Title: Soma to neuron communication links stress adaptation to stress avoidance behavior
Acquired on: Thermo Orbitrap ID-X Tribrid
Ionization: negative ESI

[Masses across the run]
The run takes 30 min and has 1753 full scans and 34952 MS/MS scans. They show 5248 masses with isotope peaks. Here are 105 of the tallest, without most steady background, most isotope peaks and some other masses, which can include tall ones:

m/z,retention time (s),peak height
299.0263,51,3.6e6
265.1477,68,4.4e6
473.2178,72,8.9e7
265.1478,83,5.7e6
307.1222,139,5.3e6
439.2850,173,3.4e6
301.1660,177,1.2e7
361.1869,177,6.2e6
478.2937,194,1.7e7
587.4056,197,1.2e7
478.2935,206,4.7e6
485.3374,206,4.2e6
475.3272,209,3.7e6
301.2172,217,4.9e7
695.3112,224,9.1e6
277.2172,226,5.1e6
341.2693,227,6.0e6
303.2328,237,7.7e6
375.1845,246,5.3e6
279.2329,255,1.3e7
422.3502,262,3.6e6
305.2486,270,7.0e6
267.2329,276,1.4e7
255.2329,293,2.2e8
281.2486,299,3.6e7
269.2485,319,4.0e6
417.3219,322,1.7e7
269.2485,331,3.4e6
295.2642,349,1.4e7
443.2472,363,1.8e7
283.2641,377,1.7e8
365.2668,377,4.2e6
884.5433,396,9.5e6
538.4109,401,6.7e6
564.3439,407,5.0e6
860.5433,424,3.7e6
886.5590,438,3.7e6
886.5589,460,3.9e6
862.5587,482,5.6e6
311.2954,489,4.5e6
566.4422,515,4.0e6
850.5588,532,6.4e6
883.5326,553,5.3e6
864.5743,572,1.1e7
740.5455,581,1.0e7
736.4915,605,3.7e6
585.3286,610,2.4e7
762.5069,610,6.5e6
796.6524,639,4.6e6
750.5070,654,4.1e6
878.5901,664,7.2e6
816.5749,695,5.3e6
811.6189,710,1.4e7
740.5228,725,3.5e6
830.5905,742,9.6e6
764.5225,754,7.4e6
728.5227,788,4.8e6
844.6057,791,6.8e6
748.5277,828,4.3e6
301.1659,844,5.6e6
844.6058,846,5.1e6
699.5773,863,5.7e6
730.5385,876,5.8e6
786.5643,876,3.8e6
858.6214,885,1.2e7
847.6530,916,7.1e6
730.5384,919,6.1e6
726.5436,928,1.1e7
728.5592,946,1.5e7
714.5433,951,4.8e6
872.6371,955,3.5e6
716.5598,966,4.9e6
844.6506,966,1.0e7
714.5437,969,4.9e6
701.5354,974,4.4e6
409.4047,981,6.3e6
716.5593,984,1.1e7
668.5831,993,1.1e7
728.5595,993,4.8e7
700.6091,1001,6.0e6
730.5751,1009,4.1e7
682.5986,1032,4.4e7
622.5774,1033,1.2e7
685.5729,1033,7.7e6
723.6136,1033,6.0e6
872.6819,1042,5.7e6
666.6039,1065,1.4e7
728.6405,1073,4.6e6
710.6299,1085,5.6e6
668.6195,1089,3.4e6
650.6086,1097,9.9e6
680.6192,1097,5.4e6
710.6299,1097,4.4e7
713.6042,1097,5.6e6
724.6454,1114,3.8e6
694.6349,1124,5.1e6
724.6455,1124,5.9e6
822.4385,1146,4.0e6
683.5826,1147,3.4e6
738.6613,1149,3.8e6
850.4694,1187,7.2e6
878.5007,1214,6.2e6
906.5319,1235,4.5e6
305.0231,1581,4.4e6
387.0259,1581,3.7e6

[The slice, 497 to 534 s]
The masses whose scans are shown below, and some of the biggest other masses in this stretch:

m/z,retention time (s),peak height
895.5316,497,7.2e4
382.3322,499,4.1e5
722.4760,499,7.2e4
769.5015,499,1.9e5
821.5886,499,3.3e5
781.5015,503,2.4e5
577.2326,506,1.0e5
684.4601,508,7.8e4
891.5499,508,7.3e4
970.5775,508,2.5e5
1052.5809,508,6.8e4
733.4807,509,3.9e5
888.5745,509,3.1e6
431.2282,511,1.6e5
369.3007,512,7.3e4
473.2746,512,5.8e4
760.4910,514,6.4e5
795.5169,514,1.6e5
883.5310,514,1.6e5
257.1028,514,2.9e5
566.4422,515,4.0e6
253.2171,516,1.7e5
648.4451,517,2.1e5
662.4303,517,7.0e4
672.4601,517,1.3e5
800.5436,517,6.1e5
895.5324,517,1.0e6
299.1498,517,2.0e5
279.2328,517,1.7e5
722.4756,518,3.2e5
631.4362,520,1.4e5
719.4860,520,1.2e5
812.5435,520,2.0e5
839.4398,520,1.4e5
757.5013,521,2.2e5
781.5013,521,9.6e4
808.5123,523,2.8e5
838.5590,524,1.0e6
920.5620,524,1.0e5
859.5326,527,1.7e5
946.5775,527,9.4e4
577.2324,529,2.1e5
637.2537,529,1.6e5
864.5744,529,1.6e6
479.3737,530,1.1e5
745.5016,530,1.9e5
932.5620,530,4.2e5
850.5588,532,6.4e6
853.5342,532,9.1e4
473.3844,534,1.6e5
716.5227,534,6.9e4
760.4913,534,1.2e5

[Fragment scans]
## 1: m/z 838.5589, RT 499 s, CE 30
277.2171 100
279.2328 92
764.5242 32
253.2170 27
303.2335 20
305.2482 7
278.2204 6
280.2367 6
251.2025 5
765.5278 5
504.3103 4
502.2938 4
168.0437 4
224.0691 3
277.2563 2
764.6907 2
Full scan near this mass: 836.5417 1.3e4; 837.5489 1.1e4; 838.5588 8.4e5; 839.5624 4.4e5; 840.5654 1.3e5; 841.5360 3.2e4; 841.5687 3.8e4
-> Lipid: PC 18:2_18:3 (C44H78NO8P, [M+CH3COO]-).
Assigned peaks: 251.2025 C16H27O2-; 253.2170 C16H29O2-; 277.2171 C18H29O2-; 279.2328 C18H31O2-; 303.2335 C20H31O2-; 305.2482 C20H33O2-; 504.3103 C25H47NO7P-; 764.5242 C43H75NO8P- loss of C3H6O2

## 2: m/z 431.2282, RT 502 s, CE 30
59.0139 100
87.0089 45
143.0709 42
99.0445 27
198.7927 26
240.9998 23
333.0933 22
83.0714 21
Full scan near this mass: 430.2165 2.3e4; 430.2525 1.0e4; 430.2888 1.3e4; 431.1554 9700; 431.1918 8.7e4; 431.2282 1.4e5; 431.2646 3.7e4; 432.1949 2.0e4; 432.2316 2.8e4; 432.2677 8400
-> Ion formula C21H35O9-; adduct and structure open. Estimated probability 0.95.
Assigned peaks: 59.0139 C2H3O2-; 87.0089 C3H3O3-; 99.0445 C5H7O2-; 143.0709 C7H11O3-

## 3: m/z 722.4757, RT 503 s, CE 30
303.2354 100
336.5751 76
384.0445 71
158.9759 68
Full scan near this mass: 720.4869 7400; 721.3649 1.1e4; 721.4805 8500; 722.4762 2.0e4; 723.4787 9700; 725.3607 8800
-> Ion formula C40H69NO8P-; adduct and structure open. A better scan would help confirm this.

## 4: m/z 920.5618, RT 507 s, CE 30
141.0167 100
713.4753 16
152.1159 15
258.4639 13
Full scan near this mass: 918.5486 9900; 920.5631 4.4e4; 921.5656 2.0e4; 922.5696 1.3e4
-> Best ion formula, uncertain: C50H83NO12P-. Another ion of the same compound would help confirm this. Much of the strong signal is not assigned to this ion.

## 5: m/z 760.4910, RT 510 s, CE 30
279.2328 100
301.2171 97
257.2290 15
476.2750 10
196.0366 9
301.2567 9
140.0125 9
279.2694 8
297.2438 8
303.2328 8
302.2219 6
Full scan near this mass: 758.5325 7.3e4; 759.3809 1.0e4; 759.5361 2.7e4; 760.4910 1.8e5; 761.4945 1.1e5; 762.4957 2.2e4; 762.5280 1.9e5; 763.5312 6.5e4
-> The fragments point to phosphatidylethanolamine: PE 18:2_20:5, C43H72NO8P, [M-H]-.
Assigned peaks: 140.0125 C2H7NO4P-; 279.2328 C18H31O2-; 279.2694 C19H35O-; 297.2438 C18H33O3-; 301.2171 C20H29O2-; 303.2328 C20H31O2-

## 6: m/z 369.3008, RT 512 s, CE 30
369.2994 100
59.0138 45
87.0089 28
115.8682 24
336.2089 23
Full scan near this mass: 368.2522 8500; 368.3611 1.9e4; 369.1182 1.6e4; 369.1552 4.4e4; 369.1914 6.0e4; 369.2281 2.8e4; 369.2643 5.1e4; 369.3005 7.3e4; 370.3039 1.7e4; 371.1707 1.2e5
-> Ion formula C22H41O4-; adduct and structure open. Estimated probability 0.94.
Assigned peaks: 59.0138 C2H3O2-; 87.0089 C3H3O3-; 369.2994 C22H41O4- precursor

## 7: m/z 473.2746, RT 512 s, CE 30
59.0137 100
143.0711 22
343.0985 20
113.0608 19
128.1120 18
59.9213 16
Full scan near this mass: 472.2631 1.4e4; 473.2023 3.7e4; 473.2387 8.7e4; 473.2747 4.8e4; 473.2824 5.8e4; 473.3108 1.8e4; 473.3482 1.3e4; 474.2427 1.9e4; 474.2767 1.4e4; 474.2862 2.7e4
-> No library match. Tentative formulas, best first: C24H41O9- 0.71. If C24H41O9-: fragments: 143.0711 C7H11O3-, 113.0608 C6H9O2-, 59.0137 C2H3O2-. The spectrum may be mixed.

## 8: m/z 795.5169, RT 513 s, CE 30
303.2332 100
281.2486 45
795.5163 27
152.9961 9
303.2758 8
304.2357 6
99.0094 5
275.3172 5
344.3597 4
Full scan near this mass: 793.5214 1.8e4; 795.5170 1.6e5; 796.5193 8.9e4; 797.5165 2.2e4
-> phosphatidylglycerol (or its isomer BMP); PG 18:1_20:4; C44H77O10P; [M-H]-.
Assigned peaks: 99.0094 C4H3O3-; 152.9961 C3H6O5P-; 281.2486 C18H33O2-; 303.2332 C20H31O2-; 795.5163 C44H76O10P- precursor

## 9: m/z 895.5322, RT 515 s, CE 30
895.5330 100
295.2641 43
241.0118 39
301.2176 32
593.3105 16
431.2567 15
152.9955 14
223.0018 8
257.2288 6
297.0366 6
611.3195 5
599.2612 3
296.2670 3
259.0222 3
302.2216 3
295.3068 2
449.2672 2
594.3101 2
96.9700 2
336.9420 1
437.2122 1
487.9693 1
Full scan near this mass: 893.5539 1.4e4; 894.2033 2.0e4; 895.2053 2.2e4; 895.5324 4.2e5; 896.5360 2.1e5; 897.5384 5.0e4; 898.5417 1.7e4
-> Lipid: PI 19:1_20:5 (C48H81O13P, [M-H]-).
Assigned peaks: 152.9955 C3H6O5P-; 223.0018 C6H8O7P-; 241.0118 C6H10O8P-; 259.0222 C6H12O9P-; 295.2641 C19H35O2-; 301.2176 C20H29O2-; 431.2567 C22H40O6P-; 449.2672 C22H42O7P-; 593.3105 C28H50O11P-; 599.2612 C29H44O11P-; 611.3195 C28H52O12P-; 895.5330 C48H80O13P- precursor

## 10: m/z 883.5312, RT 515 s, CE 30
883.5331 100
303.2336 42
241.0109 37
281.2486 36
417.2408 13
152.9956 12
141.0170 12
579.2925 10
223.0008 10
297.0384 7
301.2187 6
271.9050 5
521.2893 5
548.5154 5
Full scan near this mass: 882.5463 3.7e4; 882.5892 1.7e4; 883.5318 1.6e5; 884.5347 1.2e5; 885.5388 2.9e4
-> [M-H]- of PI 18:1_20:4, C47H81O13P (rule-based lipid annotation). Double-bond positions are not determined.
Assigned peaks: 152.9956 C3H6O5P-; 223.0008 C6H8O7P-; 241.0109 C6H10O8P-; 281.2486 C18H33O2-; 297.0384 C9H14O9P-; 303.2336 C20H31O2-; 417.2408 C21H38O6P-; 521.2893 C25H46O9P-; 579.2925 C27H48O11P-; 883.5331 C47H80O13P- precursor

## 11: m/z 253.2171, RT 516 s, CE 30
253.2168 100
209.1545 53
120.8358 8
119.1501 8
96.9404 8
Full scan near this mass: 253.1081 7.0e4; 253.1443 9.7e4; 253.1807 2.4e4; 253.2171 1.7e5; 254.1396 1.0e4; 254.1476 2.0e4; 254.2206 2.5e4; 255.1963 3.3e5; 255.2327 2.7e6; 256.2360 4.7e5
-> Ion formula C16H29O2-; adduct and structure open. May be an in-source fragment. Estimated probability 1.00.
Assigned peaks: 209.1545 C13H21O2- loss of C3H8; 253.2168 C16H29O2- precursor

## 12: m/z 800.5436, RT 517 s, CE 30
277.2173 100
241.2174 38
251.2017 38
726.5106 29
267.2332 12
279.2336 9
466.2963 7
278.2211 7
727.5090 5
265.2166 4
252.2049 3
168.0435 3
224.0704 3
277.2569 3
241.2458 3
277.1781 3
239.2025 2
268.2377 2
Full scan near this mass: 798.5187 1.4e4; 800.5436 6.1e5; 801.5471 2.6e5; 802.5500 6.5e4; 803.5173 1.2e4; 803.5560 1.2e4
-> PC 15:0_18:3, C41H76NO8P, [M+CH3COO]-; phosphatidylcholine by its class-specific fragments.
Assigned peaks: 241.2174 C15H29O2-; 251.2017 C16H27O2-; 267.2332 C17H31O2-; 277.2173 C18H29O2-; 279.2336 C18H31O2-

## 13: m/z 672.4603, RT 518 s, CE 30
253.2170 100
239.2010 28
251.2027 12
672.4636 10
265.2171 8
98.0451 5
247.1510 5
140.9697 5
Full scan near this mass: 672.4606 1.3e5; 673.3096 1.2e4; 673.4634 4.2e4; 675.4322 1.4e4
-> Likely formula C36H68NO8P ([M-H]-, ion C36H67NO8P-). Estimated probability 0.98. Likely class: Glycerophospholipids.
Assigned peaks: 239.2010 C15H27O2-; 253.2170 C16H29O2-; 265.2171 C17H29O2-; 672.4636 C36H67NO8P- precursor

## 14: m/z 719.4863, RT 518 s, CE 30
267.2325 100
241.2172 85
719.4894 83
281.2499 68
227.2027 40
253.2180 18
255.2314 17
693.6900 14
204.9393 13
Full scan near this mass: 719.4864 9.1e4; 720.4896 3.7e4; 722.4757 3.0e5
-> Likely formula C38H73O10P ([M-H]-, ion C38H72O10P-). Estimated probability 0.97. Likely class: Glycerophospholipids.
Assigned peaks: 241.2172 C15H29O2-; 253.2180 C16H29O2-; 267.2325 C17H31O2-; 719.4894 C38H72O10P- precursor

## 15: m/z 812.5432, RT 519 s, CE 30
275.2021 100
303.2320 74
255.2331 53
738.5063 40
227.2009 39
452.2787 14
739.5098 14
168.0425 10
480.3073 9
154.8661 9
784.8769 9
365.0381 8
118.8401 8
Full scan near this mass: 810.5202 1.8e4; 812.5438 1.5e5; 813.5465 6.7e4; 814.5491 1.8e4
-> Lipid: PC 34:4 (C42H76NO8P, [M+CH3COO]-).
Assigned peaks: 168.0425 C4H11NO4P-; 227.2009 C14H27O2-; 255.2331 C16H31O2-; 275.2021 C18H27O2-; 303.2320 C20H31O2-; 452.2787 C21H43NO7P-; 738.5063 C41H73NO8P- loss of C3H6O2

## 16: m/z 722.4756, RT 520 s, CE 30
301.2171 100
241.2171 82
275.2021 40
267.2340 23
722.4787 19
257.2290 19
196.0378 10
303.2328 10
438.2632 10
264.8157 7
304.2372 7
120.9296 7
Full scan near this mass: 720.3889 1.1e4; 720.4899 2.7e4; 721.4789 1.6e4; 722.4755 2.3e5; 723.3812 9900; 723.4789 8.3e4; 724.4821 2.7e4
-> [M-H]- of PE 15:0_20:5, C40H70NO8P (rule-based lipid annotation).
Assigned peaks: 196.0378 C5H11NO5P-; 241.2171 C15H29O2-; 275.2021 C18H27O2-; 301.2171 C20H29O2-; 303.2328 C20H31O2-; 438.2632 C20H41NO7P-; 722.4787 C40H69NO8P- precursor

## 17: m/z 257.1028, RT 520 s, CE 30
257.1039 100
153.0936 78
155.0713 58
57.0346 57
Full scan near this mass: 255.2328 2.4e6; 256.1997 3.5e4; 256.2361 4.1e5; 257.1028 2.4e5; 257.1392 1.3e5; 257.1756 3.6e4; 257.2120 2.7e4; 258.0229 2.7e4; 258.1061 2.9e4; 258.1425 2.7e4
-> Best ion formula, uncertain: C12H17O6-. Estimated probability 0.85. The spectrum may be mixed.
Assigned peaks: 57.0346 C3H5O-; 155.0713 C8H11O3-; 257.1039 C12H17O6- precursor
Chance of each structure for C12H18O6 [M-H]-: 2,7-diacetyloctanedioic acid, CC(=O)C(CCCCC(C(C)=O)C(=O)O)C(=O)O 0.04; 2,6-diacetyl-3-methylheptanedioic acid, CC(=O)C(CCC(C)C(C(C)=O)C(=O)O)C(=O)O 0.04; CC=COC(=O)CC(C(=O)O)C(=O)OC(C)(C)C 0.03; other 0.89

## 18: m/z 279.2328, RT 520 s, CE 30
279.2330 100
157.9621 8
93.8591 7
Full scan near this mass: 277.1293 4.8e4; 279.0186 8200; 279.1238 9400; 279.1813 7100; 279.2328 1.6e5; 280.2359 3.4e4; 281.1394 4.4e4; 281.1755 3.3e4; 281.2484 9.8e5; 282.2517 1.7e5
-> Ion formula C18H31O2-; adduct and structure open. May be an in-source fragment.

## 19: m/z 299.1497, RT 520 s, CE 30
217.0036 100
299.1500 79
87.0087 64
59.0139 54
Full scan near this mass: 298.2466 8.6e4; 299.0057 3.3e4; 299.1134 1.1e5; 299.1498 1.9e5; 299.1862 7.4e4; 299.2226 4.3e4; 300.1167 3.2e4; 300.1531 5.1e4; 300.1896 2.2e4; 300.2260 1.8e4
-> Best ion formula, uncertain: C15H23O6-. A better scan would help confirm this. Estimated probability 0.89. The spectrum may be mixed.
Assigned peaks: 59.0139 C2H3O2-; 87.0087 C3H3O3-; 299.1500 C15H23O6- precursor

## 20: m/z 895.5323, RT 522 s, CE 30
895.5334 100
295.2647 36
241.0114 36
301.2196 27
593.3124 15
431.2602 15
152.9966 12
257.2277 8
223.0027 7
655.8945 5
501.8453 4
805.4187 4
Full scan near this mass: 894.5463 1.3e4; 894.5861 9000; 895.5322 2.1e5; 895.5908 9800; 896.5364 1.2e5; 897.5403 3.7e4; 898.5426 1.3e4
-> Likely formula C48H81O13P ([M-H]-, ion C48H80O13P-). Estimated probability 0.99. Likely class: Glycerophospholipids.
Assigned peaks: 152.9966 C3H6O5P-; 241.0114 C6H10O8P-; 257.2277 C19H29-; 295.2647 C19H35O2-; 431.2602 C29H35O3-; 895.5334 C48H80O13P- precursor

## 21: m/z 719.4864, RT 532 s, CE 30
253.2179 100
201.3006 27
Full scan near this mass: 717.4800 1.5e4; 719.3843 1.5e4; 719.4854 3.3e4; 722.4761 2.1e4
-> Best ion formula, uncertain: C38H72O10P-.
Assigned peaks: 253.2179 C16H29O2-

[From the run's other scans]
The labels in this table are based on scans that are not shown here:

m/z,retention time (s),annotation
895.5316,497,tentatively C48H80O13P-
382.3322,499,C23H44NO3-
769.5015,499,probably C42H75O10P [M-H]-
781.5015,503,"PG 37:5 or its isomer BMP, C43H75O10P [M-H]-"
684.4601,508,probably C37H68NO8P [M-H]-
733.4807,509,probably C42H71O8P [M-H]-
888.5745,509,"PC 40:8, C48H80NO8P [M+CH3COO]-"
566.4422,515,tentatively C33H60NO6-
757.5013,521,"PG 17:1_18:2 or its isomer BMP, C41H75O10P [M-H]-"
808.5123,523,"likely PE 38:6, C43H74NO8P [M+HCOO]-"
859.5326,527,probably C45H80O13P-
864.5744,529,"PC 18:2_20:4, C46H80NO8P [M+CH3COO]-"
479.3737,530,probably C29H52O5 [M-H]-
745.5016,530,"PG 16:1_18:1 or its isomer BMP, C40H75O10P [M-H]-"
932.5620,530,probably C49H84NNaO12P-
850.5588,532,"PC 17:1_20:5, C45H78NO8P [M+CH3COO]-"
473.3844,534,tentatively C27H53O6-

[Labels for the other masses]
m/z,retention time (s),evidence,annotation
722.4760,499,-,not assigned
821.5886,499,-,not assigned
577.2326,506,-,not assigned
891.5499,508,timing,probably [M+NO3]- of the molecule that gives 888.5745 (PC 40:8)
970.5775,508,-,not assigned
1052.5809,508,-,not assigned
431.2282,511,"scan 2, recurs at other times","C21H35O9- (perhaps background, or a peak's tail)"
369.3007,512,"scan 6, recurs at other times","C22H41O4- (perhaps background, or a peak's tail)"
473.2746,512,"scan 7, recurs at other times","not assigned (perhaps background, or a peak's tail)"
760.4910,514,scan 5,"PE 18:2_20:5, C43H72NO8P [M-H]-"
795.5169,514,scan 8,"PG 18:1_20:4 or its isomer BMP, C44H77O10P [M-H]-"
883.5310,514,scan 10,"PI 18:1_20:4, C47H81O13P [M-H]-"
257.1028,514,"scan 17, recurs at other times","tentatively C12H17O6- (the spectrum may be mixed) (perhaps background, or a peak's tail)"
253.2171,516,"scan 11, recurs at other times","C16H29O2- (perhaps background, or a peak's tail)"
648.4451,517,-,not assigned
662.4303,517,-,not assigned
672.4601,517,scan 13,probably C36H68NO8P [M-H]-
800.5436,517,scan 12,"PC 15:0_18:3, C41H76NO8P [M+CH3COO]-"
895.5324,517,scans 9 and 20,"PI 19:1_20:5, C48H81O13P [M-H]-"
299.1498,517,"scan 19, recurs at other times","tentatively C15H23O6- (the spectrum may be mixed) (perhaps background, or a peak's tail)"
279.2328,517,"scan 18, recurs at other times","probably C18H31O2- (perhaps background, or a peak's tail)"
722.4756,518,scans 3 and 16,"PE 15:0_20:5, C40H70NO8P [M-H]-"
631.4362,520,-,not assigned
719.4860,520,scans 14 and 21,probably C38H73O10P [M-H]-
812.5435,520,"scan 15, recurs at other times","PC 34:4, C42H76NO8P [M+CH3COO]- (perhaps background, or a peak's tail)"
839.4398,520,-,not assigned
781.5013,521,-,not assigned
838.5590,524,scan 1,"PC 18:2_18:3, C44H78NO8P [M+CH3COO]-"
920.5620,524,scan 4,tentatively C50H83NO12P- (the spectrum may be mixed)
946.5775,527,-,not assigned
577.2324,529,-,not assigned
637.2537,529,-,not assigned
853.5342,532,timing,probably [M+NO3]- of the molecule that gives 850.5588 (PC 17:1_20:5)
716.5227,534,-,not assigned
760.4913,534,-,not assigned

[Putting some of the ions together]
- At 509 s, 2 masses probably come from one molecule, PC 40:8 (C48H80NO8P): 888.5745 [M+CH3COO]- and 891.5499 [M+NO3]-.
- At 532 s, 2 masses probably come from one molecule, PC 17:1_20:5 (C45H78NO8P): 850.5588 [M+CH3COO]- and 853.5342 [M+NO3]-.